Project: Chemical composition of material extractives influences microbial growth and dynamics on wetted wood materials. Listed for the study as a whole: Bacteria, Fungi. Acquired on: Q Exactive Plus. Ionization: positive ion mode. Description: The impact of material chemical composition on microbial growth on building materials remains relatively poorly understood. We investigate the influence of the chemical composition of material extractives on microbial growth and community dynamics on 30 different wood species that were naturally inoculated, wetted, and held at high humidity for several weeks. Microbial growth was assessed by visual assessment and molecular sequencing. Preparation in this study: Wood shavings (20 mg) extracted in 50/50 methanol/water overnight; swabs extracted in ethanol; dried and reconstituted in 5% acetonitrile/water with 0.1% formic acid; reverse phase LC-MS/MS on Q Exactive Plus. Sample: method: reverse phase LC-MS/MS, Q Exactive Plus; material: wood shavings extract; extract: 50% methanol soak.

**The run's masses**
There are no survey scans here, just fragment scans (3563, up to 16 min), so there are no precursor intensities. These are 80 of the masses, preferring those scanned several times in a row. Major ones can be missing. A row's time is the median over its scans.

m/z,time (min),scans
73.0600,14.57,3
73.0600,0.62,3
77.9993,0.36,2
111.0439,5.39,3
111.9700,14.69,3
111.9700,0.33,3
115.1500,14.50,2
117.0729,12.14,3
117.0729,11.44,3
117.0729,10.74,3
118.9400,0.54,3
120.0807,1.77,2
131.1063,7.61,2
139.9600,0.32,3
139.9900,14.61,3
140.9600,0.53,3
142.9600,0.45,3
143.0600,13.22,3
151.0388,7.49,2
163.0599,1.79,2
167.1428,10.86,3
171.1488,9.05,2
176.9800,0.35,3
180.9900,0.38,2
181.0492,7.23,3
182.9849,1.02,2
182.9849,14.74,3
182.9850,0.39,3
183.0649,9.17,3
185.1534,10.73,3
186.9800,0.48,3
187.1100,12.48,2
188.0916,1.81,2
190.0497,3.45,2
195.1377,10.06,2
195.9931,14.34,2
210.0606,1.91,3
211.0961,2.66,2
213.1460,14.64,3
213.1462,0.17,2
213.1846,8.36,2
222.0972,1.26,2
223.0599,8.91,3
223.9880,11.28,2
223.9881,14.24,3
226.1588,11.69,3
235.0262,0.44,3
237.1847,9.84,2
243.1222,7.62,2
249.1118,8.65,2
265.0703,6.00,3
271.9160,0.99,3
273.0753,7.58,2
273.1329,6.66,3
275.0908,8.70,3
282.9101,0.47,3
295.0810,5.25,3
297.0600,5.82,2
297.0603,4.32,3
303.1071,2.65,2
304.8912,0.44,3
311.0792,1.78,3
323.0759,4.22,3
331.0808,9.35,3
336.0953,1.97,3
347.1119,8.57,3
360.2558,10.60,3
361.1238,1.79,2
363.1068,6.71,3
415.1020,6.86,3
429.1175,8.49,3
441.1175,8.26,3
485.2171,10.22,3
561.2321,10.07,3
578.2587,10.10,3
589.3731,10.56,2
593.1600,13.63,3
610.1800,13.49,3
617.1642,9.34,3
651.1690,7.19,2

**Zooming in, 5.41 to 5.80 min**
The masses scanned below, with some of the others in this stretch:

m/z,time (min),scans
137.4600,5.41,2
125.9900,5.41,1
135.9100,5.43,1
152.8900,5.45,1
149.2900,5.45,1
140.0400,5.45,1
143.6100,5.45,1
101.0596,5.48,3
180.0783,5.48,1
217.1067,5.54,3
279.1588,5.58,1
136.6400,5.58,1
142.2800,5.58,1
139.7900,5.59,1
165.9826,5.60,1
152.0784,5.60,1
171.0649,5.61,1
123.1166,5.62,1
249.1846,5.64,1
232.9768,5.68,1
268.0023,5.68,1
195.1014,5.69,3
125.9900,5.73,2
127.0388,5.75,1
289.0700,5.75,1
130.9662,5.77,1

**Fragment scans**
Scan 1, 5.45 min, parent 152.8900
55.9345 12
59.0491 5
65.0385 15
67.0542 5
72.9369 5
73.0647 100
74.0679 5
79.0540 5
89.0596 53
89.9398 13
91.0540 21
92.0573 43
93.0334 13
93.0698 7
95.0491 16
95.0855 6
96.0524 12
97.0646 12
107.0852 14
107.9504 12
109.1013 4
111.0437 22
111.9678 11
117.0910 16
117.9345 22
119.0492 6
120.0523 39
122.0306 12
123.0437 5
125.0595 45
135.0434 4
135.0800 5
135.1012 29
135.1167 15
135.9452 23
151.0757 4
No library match. Formula: undetermined.

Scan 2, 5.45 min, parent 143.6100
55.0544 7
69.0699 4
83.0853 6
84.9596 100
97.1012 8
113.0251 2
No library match. Formula: undetermined.

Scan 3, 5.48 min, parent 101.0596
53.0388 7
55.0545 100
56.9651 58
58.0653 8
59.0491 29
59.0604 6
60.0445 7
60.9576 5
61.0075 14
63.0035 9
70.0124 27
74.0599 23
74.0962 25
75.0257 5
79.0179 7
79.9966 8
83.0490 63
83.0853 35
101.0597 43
The ion is C5H9O2+. May be an in-source fragment. Estimated probability 1.00.
Peak formulas, by exact mass: 53.0388 C4H5+ (CH4O2 lost); 55.0545 C4H7+ (CH2O2 lost); 59.0491 C3H7O+ (C2H2O lost); 83.0490 C5H7O+ (H2O lost); 101.0597 C5H9O2+ (precursor)

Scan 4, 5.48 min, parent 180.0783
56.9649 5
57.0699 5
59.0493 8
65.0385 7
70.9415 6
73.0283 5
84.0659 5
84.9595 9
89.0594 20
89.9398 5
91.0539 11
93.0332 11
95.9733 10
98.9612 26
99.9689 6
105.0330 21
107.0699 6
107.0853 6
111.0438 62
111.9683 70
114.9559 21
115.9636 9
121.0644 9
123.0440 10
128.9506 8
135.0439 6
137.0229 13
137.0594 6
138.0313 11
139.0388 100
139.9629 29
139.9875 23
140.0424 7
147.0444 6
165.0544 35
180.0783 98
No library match. Formula: undetermined. Mass differences fit C3H6 to 138.0313. By mass alone: 139.0388 C7H7O3+, 123.0440 C7H7O2+, 107.0853 C8H11+, 91.0539 C7H7+, 89.0594 C4H9O2+, 73.0283 C3H5O2+, 65.0385 C5H5+, 59.0493 C3H7O+, 57.0699 C4H9+. Often a marker: 89.0594 (polyethylene glycol unit); isomers are possible.

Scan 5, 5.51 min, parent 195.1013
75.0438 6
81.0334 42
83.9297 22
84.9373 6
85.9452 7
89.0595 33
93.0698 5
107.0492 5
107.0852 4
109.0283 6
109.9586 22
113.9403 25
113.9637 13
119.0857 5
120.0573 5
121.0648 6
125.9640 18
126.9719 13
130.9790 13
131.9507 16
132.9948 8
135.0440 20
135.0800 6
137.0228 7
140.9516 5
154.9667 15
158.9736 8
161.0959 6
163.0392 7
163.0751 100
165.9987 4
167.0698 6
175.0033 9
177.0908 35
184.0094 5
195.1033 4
Ion C11H15O3+, likely [M+H]+ of C11H14O3; structure open. Estimated probability 0.90.
Peak formulas, by exact mass: 75.0438 C3H7O2+; 81.0334 C5H5O+; 93.0698 C7H9+; 107.0492 C7H7O+ (C4H8O2 lost); 107.0852 C8H11+ (C3H4O3 lost); 109.0283 C6H5O2+ (C5H10O lost); 119.0857 C9H11+ (C2H4O3 lost); 121.0648 C8H9O+ (C3H6O2 lost); 135.0440 C8H7O2+ (C3H8O lost); 135.0800 C9H11O+ (C2H4O2 lost); 137.0228 C7H5O3+ (C4H10 lost); 163.0751 C10H11O2+ (CH4O lost); 167.0698 C9H11O3+ (C2H4 lost); 177.0908 C11H13O2+ (H2O lost); 195.1033 C11H15O3+ (precursor)

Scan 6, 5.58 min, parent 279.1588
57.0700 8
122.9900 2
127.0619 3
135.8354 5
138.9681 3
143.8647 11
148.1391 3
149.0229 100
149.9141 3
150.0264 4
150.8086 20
Ion C16H23O4+, likely [M+H]+ of C16H22O4; structure open. Estimated probability 0.92.
Possible structures for C16H22O4 [M+H]+ (probability): Dibutyl phthalate, CCCCOC(=O)c1ccccc1C(=O)OCCCC: 0.43; Diisobutyl phthalate, CC(C)COC(=O)c1ccccc1C(=O)OCC(C)C: 0.09; MEHP, CCCCC(CC)COC(=O)c1ccccc1C(=O)O: 0.04; Octyl hydrogen phthalate, CCCCCCCCOC(=O)c1ccccc1C(=O)O: 0.04; something else: 0.40
Peak formulas, by exact mass: 57.0700 C4H9+; 149.0229 C8H5O3+

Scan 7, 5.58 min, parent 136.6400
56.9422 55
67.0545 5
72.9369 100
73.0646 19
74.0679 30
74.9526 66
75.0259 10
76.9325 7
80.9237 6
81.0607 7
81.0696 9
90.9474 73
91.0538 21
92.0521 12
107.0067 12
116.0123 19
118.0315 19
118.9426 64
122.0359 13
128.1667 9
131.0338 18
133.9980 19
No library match. Formula: undetermined.

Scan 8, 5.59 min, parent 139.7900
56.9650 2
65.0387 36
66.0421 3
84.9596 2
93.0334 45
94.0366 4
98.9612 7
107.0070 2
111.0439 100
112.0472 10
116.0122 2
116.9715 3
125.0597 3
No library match. Formula: undetermined.

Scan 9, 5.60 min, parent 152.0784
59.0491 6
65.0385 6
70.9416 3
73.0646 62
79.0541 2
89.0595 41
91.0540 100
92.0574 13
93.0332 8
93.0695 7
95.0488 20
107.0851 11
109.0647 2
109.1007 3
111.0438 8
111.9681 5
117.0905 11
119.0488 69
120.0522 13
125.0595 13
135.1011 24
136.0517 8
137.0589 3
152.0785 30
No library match. Formula: undetermined. By mass alone: 59.0491 C3H7O+.

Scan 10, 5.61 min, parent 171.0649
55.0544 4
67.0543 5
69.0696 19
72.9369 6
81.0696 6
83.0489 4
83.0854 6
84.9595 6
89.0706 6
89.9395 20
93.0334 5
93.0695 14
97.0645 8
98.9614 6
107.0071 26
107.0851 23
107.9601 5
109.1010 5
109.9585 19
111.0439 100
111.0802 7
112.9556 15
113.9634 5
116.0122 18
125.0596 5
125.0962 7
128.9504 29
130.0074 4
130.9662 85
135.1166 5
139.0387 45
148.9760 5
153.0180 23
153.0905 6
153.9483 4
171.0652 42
Ion C8H11O4+, likely [M+H]+ of C8H10O4; structure open.

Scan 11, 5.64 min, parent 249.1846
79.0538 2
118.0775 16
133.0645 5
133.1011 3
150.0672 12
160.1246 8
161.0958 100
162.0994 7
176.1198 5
The ion is C16H25O2+. May be an in-source fragment. Estimated probability 0.98.
Peak formulas, by exact mass: 118.0775 C9H10+•; 133.0645 C9H9O+; 150.0672 C9H10O2+•; 161.0958 C11H13O+ (C5H12O lost)

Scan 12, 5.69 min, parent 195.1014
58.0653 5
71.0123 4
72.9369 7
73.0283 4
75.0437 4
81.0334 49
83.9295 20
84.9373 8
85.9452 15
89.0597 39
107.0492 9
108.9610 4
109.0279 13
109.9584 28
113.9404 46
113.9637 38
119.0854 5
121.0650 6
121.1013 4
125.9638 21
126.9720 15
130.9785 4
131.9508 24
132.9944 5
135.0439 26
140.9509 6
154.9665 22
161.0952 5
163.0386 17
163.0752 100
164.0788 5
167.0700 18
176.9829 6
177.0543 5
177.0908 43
Ion C11H15O3+, likely [M+H]+ of C11H14O3; structure open. Estimated probability 0.91.
Peak formulas, by exact mass: 73.0283 C3H5O2+; 75.0437 C3H7O2+; 81.0334 C5H5O+; 107.0492 C7H7O+ (C4H8O2 lost); 109.0279 C6H5O2+ (C5H10O lost); 119.0854 C9H11+ (C2H4O3 lost); 121.0650 C8H9O+ (C3H6O2 lost); 135.0439 C8H7O2+ (C3H8O lost); 163.0752 C10H11O2+ (CH4O lost); 167.0700 C9H11O3+ (C2H4 lost); 177.0908 C11H13O2+ (H2O lost)

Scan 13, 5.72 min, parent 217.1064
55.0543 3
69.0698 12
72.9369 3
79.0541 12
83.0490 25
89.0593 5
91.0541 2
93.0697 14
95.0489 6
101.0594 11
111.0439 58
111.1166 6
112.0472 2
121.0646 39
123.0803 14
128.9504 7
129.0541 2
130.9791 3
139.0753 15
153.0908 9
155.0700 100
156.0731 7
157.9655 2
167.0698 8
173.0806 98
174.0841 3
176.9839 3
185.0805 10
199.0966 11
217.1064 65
The ion is C10H17O5+. Estimated probability 0.93.
Peak formulas, by exact mass: 69.0698 C5H9+; 79.0541 C6H7+; 83.0490 C5H7O+; 89.0593 C4H9O2+; 93.0697 C7H9+; 95.0489 C6H7O+; 101.0594 C5H9O2+; 111.0439 C6H7O2+; 111.1166 C8H15+; 121.0646 C8H9O+; 123.0803 C8H11O+ (C2H6O4 lost); 139.0753 C8H11O2+ (C2H6O3 lost); 153.0908 C9H13O2+ (CH2O2 + H2O lost); 155.0700 C8H11O3+ (C2H6O2 lost); 167.0698 C9H11O3+; 173.0806 C8H13O4+ (C2H4O lost); 185.0805 C9H13O4+ (CH4O lost); 199.0966 C10H15O4+ (H2O lost); 217.1064 C10H17O5+ (precursor)

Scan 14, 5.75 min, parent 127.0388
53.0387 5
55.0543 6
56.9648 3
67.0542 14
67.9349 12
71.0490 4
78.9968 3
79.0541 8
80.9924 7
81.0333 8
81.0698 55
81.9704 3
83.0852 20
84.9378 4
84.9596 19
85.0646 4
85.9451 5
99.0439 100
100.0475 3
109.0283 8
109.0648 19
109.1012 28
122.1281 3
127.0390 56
The ion is C6H7O3+. This ion alone may not settle the call.

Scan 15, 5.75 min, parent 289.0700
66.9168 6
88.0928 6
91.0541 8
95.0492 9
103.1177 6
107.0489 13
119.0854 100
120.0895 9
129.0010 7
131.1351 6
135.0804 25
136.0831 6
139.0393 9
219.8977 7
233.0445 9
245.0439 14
Tentative composition C15H13O6+.

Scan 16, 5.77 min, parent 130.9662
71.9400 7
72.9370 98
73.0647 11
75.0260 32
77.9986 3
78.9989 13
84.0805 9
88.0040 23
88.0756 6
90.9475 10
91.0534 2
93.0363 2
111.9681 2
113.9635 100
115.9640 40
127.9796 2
Reads as iron adduct ion (FeC2H5NO2+). Estimated probability 0.97.

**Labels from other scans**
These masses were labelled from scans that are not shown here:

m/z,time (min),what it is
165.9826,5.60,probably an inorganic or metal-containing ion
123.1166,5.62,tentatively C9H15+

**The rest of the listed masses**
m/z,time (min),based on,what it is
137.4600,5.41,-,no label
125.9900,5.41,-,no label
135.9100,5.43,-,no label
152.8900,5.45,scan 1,no label
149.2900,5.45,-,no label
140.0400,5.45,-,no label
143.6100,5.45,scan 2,no label
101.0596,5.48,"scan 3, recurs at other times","C5H9O2+ (perhaps background, or a peak's tail)"
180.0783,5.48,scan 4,no label
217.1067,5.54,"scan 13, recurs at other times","C10H17O5+ (perhaps background, or a peak's tail)"
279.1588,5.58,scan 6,probably C16H22O4 [M+H]+
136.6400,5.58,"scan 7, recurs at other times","no label (perhaps background, or a peak's tail)"
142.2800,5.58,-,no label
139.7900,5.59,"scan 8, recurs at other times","no label (perhaps background, or a peak's tail)"
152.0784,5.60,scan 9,no label
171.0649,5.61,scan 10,probably C8H10O4 [M+H]+
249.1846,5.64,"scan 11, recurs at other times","C16H25O2+ (perhaps background, or a peak's tail)"
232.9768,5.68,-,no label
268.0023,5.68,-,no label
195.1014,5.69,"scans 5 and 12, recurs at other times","probably C11H14O3 [M+H]+ (perhaps background, or a peak's tail)"
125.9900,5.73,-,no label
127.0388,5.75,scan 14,probably C6H7O3+
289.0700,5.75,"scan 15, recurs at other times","tentatively C15H13O6+ (perhaps background, or a peak's tail)"
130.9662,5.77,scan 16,probably an iron adduct ion